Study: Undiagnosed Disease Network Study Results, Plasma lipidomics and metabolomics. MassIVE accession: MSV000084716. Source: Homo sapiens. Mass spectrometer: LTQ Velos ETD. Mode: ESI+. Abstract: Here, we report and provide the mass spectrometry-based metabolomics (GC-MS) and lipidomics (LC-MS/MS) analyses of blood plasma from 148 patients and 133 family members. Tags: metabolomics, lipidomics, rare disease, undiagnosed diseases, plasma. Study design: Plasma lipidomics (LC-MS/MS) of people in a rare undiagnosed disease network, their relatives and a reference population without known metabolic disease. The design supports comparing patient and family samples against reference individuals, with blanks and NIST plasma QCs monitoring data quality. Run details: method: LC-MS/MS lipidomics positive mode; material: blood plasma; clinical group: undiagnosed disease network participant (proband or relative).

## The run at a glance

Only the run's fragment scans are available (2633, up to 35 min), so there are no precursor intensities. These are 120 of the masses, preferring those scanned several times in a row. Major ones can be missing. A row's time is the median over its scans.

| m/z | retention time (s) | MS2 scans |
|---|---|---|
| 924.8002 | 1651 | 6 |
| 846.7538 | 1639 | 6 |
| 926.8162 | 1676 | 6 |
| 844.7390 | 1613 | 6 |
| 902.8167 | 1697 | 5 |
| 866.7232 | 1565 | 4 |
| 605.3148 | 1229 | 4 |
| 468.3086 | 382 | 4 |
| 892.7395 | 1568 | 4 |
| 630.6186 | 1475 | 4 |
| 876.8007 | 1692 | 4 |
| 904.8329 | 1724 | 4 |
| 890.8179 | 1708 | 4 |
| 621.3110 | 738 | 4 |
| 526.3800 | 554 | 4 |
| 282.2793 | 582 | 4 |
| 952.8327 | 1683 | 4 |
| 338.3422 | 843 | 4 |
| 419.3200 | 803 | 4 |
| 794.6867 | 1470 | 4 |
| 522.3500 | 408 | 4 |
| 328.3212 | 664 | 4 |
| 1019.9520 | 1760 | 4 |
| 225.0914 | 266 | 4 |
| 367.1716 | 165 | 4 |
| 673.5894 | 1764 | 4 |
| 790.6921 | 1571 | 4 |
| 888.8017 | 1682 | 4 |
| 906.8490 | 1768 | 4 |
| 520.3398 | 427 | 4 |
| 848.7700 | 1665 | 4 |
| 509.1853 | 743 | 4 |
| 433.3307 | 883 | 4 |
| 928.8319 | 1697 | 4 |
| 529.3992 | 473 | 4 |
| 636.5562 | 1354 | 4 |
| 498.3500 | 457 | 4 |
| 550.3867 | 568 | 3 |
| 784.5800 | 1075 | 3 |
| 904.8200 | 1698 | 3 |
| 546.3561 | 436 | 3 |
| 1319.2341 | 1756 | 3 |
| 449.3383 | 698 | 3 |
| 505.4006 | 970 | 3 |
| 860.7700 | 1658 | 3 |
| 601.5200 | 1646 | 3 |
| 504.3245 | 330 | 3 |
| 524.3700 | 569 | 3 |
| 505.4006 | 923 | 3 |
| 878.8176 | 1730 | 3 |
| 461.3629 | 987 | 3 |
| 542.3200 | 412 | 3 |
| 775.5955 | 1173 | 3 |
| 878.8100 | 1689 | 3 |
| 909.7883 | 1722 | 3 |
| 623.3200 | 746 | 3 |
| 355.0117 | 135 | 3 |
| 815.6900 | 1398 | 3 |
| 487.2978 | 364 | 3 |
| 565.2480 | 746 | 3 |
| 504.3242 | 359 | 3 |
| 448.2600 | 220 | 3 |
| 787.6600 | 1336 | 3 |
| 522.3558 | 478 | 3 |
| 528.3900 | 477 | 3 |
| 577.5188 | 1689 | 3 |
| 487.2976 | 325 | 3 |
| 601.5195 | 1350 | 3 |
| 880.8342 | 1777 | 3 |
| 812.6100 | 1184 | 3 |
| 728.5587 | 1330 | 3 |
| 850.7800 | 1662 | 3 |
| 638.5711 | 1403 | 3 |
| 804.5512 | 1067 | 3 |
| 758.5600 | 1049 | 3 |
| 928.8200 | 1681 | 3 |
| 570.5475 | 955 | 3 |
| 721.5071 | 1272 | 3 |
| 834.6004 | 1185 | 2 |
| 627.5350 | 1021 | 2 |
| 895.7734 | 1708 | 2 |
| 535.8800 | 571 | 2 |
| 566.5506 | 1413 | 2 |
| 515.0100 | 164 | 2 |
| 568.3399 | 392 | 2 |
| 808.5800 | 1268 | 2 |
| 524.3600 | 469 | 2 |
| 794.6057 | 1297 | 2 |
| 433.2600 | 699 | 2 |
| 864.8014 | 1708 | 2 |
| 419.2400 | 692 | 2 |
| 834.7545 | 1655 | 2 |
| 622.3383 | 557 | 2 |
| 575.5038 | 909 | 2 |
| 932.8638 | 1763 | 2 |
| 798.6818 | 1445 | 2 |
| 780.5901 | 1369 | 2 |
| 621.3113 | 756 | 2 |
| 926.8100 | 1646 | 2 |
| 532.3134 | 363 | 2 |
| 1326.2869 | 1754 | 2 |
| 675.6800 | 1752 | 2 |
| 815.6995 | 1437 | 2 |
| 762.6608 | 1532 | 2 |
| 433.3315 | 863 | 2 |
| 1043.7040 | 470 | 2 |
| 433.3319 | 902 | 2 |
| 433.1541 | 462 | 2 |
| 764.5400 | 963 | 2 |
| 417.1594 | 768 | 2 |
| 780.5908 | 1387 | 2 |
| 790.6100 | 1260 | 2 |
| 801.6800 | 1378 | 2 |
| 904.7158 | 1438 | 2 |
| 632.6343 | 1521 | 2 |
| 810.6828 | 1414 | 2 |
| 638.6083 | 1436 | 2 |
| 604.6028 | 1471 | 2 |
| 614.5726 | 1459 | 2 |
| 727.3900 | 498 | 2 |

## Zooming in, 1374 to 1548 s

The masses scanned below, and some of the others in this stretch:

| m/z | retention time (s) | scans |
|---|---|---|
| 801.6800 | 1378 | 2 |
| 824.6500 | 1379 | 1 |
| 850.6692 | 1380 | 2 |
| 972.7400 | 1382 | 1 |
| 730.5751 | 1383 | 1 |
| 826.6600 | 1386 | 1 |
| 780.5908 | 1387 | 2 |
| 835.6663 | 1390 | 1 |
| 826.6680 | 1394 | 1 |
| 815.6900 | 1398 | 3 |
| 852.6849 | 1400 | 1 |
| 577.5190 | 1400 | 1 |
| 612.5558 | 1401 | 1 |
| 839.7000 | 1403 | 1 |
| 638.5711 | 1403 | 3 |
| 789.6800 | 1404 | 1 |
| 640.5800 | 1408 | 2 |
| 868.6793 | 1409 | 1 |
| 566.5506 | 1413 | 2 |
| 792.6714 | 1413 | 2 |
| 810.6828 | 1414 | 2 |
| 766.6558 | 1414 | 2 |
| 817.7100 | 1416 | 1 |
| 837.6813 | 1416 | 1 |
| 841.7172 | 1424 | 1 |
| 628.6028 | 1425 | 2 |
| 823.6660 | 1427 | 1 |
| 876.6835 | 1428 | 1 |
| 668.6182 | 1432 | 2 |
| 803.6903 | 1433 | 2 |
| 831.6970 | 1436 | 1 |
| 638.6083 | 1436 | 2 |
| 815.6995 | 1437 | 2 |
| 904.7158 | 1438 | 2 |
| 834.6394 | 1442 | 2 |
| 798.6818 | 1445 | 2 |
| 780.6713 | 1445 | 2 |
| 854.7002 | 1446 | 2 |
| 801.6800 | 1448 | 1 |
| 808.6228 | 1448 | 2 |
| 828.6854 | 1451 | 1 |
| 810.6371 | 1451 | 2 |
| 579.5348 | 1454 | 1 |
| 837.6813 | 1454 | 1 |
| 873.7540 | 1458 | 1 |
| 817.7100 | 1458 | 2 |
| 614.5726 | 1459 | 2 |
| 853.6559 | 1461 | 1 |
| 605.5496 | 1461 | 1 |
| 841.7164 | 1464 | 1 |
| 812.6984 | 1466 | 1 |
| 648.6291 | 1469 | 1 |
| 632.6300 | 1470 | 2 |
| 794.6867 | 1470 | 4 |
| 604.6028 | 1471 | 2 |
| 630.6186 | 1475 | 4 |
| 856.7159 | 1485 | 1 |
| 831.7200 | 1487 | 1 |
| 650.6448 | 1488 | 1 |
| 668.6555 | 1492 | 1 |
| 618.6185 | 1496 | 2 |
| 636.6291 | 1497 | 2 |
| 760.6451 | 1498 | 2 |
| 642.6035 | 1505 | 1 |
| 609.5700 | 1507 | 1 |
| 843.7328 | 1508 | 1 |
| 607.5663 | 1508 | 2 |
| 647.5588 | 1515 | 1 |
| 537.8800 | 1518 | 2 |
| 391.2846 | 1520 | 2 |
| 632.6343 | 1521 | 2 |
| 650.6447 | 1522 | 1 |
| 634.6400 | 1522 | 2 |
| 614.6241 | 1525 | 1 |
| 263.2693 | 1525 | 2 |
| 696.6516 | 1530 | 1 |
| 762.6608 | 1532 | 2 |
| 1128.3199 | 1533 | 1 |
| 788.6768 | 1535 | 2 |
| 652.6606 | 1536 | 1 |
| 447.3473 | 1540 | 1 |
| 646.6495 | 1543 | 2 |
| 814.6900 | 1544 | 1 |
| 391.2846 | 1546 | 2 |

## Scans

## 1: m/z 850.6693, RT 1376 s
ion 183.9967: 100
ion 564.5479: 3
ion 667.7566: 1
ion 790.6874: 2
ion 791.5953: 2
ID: Ion formula probably C50H93NO7P+. A better scan would help confirm this. Much of the strong signal is not assigned to this ion.

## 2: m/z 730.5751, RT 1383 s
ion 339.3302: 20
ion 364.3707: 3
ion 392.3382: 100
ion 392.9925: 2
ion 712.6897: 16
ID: Ion formula C41H81NO7P+; adduct and structure open. A better scan would help confirm this.

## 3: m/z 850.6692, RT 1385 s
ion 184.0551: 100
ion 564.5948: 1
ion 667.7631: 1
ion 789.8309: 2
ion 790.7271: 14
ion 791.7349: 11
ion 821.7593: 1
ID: Ion formula probably C50H93NO7P+. A better scan would help confirm this. Much of the strong signal is not assigned to this ion.

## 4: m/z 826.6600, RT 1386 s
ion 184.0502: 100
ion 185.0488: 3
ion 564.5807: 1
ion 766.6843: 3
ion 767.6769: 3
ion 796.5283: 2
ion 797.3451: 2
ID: Ion formula probably C48H91NO7P+. What was isolated is the M+2 isotope of that ion. Estimated probability 0.66.

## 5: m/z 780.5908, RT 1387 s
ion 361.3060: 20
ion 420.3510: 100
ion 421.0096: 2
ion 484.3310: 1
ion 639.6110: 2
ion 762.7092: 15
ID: Likely the lipid PE 40:3 (C45H84NO8P, [M+H-H2O]+). A better scan would help confirm this. Estimated probability 0.71.

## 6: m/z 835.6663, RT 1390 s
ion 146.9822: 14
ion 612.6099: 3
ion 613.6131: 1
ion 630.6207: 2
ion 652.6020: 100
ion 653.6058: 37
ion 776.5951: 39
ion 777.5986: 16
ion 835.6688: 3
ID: Ion C47H93N2NaO6P+, likely [M+Na]+ of C47H93N2O6P; structure open. Estimated probability 0.94. Likely class: Sphingolipids.
Annotated peaks:
  835.6688: C47H93N2NaO6P+ precursor
  776.5951: C44H84NNaO6P+ loss of C3H9N
  146.9822: C2H5NaO4P+

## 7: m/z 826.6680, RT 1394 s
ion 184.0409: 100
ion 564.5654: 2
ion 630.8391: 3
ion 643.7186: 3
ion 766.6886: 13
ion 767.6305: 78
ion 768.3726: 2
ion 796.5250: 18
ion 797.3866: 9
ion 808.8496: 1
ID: Ion formula probably C48H93NO7P+. A better scan would help confirm this.

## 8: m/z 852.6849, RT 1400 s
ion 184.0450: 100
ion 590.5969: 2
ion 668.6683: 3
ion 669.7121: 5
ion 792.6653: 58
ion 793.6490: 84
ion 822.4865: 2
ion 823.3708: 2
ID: Ion formula probably C50H95NO7P+. A better scan would help confirm this. Estimated probability 0.72.
Annotated peaks:
  793.6490: C48H90O6P+ loss of C2H5NO
  792.6653: C48H91NO5P+ loss of C2H4O2

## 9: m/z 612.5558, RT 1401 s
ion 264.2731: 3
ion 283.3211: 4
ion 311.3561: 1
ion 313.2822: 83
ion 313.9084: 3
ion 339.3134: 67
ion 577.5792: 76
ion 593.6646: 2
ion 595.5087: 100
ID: Ion formula probably C37H74NO5+. Much of the strong signal is not assigned to this ion.

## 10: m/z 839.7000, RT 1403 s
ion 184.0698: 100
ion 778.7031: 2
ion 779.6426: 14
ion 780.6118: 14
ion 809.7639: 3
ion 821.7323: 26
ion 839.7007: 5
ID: Ion formula C49H96N2O6P+; adduct and structure open. A better scan would help confirm this.

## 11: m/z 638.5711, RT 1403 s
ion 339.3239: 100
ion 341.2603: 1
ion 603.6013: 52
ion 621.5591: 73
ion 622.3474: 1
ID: Ion formula probably C39H76NO5+. A better scan would help confirm this. Much of the strong signal is not assigned to this ion.

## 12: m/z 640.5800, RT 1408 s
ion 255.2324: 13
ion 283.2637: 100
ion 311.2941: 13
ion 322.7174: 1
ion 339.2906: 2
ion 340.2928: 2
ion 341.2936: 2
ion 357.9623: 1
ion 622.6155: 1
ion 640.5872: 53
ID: Ion formula probably C39H76NO5+.

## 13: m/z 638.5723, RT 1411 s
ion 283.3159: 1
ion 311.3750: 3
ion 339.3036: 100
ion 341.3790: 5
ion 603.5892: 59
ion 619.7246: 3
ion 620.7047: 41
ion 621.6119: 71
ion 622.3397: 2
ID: Ion formula probably C39H76NO5+.

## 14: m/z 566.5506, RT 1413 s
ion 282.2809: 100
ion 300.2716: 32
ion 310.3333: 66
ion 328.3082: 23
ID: Ion formula probably C36H72NO3+. A better scan would help confirm this. Much of the strong signal is not assigned to this ion.

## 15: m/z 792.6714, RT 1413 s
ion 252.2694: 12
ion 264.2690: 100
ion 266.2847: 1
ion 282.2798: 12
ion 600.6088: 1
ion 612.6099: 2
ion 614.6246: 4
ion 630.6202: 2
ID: Likely the lipid HexCer 42:2;O2 (C48H91NO8, [M+H-H2O]+). Estimated probability 0.82.
Annotated peaks:
  614.6246: C42H80NO+
  282.2798: C18H36NO+
  264.2690: C18H34N+
  252.2694: C17H34N+

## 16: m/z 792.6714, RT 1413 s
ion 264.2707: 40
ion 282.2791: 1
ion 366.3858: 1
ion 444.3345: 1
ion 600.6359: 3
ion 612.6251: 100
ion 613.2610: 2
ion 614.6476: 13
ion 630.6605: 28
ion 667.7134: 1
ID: Ion formula C48H90NO7+; adduct and structure open. A better scan would help confirm this.

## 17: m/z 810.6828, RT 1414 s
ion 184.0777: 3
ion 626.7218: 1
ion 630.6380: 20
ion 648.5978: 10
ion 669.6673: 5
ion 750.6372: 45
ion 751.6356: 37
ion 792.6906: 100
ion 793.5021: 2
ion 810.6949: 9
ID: Ion formula probably C48H92NO8+. A better scan would help confirm this.

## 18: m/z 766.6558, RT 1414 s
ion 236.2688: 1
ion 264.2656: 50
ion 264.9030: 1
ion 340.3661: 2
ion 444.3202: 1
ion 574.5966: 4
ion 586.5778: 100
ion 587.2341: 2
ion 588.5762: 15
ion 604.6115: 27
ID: A weak lead: HexCer 40:1;O2, C46H89NO8, [M+H-H2O]+. Estimated probability 0.68.
Annotated peaks:
  586.5778: C36H76NO4+

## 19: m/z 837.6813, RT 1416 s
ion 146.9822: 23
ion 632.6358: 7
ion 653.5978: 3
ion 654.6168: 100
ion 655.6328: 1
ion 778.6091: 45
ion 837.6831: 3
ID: Likely the lipid SM 42:1;O2 (C47H95N2O6P, [M+Na]+). Estimated probability 0.83.
Annotated peaks:
  837.6831: C47H95N2NaO6P+ precursor
  778.6091: C44H86NNaO6P+ loss of C3H9N
  632.6358: C42H82NO2+
  146.9822: C2H5NaO4P+

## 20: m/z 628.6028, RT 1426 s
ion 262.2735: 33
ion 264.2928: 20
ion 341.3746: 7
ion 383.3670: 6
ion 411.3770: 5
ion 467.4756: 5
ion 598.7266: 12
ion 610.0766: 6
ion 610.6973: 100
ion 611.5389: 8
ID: Ion formula C42H78NO2+; adduct and structure open. A better scan would help confirm this. Much of the strong signal is not assigned to this ion.

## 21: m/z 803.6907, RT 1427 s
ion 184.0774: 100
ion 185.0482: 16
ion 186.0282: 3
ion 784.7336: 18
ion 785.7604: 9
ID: Ion formula probably C46H94N2O6P+. What was isolated is the M+2 isotope of that ion.

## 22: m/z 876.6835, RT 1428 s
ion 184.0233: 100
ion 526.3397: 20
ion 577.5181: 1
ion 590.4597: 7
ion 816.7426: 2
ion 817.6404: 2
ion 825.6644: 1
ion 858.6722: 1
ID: Ion formula probably C52H95NO7P+. A better scan would help confirm this.

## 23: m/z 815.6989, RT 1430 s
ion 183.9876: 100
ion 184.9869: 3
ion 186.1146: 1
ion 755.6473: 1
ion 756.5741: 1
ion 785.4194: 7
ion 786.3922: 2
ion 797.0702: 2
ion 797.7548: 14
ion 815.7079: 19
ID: Ion formula probably C47H96N2O6P+. A better scan would help confirm this.

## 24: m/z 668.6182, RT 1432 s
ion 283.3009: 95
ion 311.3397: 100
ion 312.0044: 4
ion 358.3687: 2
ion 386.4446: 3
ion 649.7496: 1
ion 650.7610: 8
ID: Ion formula C41H82NO5+; adduct and structure open. A better scan would help confirm this.

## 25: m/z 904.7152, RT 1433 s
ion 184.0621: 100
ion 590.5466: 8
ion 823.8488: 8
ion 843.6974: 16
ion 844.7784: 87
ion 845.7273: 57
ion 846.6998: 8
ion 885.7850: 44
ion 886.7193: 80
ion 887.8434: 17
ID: Ion formula probably C54H99NO7P+. A better scan would help confirm this.

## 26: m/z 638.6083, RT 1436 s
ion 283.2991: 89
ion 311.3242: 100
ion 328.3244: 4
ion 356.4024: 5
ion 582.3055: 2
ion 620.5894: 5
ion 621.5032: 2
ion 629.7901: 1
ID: Ion formula probably C40H80NO4+. A better scan would help confirm this.

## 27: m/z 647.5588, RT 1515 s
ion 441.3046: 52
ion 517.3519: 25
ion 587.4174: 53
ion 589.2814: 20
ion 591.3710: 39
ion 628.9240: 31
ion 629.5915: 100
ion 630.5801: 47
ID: Ion formula probably C39H76NaO5+. This ion alone may not settle the call.

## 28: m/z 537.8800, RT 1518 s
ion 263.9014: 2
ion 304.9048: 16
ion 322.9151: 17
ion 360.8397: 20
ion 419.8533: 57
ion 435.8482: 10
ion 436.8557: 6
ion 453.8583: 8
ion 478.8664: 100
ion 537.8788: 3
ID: Reads as inorganic or metal-containing ion. Estimated probability 0.80.

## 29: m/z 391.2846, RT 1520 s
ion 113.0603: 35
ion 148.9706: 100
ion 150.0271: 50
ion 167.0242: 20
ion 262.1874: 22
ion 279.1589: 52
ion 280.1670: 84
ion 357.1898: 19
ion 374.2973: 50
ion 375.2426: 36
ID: Ion formula probably C24H39O4+.

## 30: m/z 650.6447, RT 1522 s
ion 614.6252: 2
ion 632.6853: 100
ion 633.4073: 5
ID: Ion formula probably C42H84NO3+. Much of the strong signal is not assigned to this ion.

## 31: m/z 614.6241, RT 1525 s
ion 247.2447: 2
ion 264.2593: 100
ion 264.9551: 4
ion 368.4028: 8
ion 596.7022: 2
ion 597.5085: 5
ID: Ion formula probably C42H80NO+. A better scan would help confirm this. Much of the strong signal is not assigned to this ion.

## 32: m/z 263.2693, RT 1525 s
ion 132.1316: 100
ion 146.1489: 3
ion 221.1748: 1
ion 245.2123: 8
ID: Ion formula probably C14H35N2O2+. A better scan would help confirm this. Much of the strong signal is not assigned to this ion.

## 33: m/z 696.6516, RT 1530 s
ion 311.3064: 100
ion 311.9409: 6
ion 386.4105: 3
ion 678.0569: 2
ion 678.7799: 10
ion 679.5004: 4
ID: Ion formula probably C43H86NO5+. A better scan would help confirm this. Much of the strong signal is not assigned to this ion.

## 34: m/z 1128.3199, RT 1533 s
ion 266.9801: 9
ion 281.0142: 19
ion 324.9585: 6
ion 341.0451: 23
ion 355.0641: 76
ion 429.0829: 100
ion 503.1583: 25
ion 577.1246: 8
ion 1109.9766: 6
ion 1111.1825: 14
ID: Reads as siloxane background ion. A better scan would help confirm this. Estimated probability 0.92.

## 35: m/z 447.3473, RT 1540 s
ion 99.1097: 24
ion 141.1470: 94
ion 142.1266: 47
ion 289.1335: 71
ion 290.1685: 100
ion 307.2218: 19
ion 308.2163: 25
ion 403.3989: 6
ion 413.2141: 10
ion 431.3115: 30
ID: Ion formula probably C28H47O4+. A better scan would help confirm this. Much of the strong signal is not assigned to this ion.

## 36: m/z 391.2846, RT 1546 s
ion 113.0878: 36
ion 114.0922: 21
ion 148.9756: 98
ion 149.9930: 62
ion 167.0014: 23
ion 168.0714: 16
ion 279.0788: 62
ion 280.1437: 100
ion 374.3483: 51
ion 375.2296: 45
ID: Ion formula probably C24H39O4+. A better scan would help confirm this. Much of the strong signal is not assigned to this ion.

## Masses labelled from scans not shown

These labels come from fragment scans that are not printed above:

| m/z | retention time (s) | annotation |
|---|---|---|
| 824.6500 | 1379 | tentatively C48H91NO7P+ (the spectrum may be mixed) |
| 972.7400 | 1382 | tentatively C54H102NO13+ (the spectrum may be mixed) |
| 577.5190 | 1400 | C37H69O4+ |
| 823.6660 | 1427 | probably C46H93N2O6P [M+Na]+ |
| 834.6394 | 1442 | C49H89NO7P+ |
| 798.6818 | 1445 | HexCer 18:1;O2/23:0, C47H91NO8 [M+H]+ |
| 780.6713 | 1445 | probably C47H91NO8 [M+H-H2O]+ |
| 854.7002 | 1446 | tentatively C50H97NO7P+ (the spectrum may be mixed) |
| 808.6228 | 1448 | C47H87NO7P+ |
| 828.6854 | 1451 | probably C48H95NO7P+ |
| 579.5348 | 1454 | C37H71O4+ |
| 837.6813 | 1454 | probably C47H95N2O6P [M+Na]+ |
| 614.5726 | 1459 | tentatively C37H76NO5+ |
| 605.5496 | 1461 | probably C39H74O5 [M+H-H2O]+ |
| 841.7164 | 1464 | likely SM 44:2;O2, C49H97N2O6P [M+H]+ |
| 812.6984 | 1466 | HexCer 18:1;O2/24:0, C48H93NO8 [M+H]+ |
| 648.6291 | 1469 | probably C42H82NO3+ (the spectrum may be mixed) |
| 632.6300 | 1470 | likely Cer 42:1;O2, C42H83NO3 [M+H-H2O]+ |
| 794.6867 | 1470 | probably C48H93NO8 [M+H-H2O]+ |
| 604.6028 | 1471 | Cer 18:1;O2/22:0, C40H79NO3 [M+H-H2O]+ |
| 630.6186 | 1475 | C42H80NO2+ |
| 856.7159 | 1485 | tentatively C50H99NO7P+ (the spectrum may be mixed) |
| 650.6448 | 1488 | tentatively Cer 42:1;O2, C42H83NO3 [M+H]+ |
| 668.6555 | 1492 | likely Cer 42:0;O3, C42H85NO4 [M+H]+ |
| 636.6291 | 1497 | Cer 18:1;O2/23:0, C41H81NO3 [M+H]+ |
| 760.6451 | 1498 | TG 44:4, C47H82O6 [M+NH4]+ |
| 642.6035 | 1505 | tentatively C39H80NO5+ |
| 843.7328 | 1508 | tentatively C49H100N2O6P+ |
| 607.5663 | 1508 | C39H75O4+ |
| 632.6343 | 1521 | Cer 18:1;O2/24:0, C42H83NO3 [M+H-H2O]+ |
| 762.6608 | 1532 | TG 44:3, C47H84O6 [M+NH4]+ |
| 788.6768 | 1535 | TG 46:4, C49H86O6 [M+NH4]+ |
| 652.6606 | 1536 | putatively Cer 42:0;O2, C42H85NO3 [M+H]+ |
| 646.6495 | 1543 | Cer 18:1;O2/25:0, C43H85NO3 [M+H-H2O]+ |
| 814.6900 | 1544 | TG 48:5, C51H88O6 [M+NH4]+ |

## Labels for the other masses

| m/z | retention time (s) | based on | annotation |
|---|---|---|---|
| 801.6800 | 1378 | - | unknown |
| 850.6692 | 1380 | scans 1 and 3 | tentatively C50H93NO7P+ (the spectrum may be mixed) |
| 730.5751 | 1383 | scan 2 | probably C41H81NO7P+ |
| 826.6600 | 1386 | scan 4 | perhaps an isotope peak of C48H91NO7P+ |
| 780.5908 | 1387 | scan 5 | likely PE 40:3, C45H84NO8P [M+H-H2O]+ |
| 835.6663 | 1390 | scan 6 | probably C47H93N2O6P [M+Na]+ |
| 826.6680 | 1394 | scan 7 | tentatively C48H93NO7P+ |
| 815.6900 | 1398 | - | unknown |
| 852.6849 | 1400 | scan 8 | tentatively C50H95NO7P+ |
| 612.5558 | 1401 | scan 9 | tentatively C37H74NO5+ (the spectrum may be mixed) |
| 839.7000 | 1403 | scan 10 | probably C49H96N2O6P+ |
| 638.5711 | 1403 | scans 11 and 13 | tentatively C39H76NO5+ (the spectrum may be mixed) |
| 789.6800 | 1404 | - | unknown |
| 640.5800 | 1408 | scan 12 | perhaps an isotope peak of C39H76NO5+ |
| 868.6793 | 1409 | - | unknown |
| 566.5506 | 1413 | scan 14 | tentatively C36H72NO3+ (the spectrum may be mixed) |
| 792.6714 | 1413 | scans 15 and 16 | likely HexCer 42:2;O2, C48H91NO8 [M+H-H2O]+ |
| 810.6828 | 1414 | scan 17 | tentatively C48H92NO8+ |
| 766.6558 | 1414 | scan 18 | tentatively HexCer 40:1;O2, C46H89NO8 [M+H-H2O]+ |
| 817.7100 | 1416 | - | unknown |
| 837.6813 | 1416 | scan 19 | likely SM 42:1;O2, C47H95N2O6P [M+Na]+ |
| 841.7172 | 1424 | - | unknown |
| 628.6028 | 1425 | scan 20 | probably C42H78NO2+ (the spectrum may be mixed) |
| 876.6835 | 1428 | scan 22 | tentatively C52H95NO7P+ |
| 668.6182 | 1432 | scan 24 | probably C41H82NO5+ |
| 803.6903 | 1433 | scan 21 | perhaps an isotope peak of C46H94N2O6P+ |
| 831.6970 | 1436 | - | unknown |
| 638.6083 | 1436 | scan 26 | tentatively C40H80NO4+ |
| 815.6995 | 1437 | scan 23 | tentatively C47H96N2O6P+ |
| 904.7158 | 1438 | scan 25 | tentatively C54H99NO7P+ |
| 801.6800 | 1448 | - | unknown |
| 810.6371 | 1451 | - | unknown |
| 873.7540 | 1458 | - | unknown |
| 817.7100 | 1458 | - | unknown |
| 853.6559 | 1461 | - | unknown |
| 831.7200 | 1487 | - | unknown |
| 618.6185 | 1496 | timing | probably [M+H-H2O]+ of the molecule that gives 636.6291 (Cer 18:1;O2/23:0) |
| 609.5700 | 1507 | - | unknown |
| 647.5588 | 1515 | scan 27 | tentatively C39H76NaO5+ |
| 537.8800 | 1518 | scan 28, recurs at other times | probably an inorganic or metal-containing ion (perhaps background, or a peak's tail) |
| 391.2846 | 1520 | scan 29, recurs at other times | tentatively C24H39O4+ (perhaps background, or a peak's tail) |
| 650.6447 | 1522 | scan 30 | tentatively C42H84NO3+ (the spectrum may be mixed) |
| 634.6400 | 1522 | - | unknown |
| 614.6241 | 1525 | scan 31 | tentatively C42H80NO+ (the spectrum may be mixed) |
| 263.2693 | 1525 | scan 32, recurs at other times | tentatively C14H35N2O2+ (the spectrum may be mixed) (perhaps background, or a peak's tail) |
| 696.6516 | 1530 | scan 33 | tentatively C43H86NO5+ (the spectrum may be mixed) |
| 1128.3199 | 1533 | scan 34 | probably a siloxane background ion |
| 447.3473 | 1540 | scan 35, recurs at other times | tentatively C28H47O4+ (the spectrum may be mixed) (perhaps background, or a peak's tail) |
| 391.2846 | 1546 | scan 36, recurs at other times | tentatively C24H39O4+ (the spectrum may be mixed) (perhaps background, or a peak's tail) |

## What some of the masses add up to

- At 1497 s, 2 masses probably come from one molecule, Cer 18:1;O2/23:0 (C41H81NO3): 636.6291 [M+H]+ and 618.6185 [M+H-H2O]+.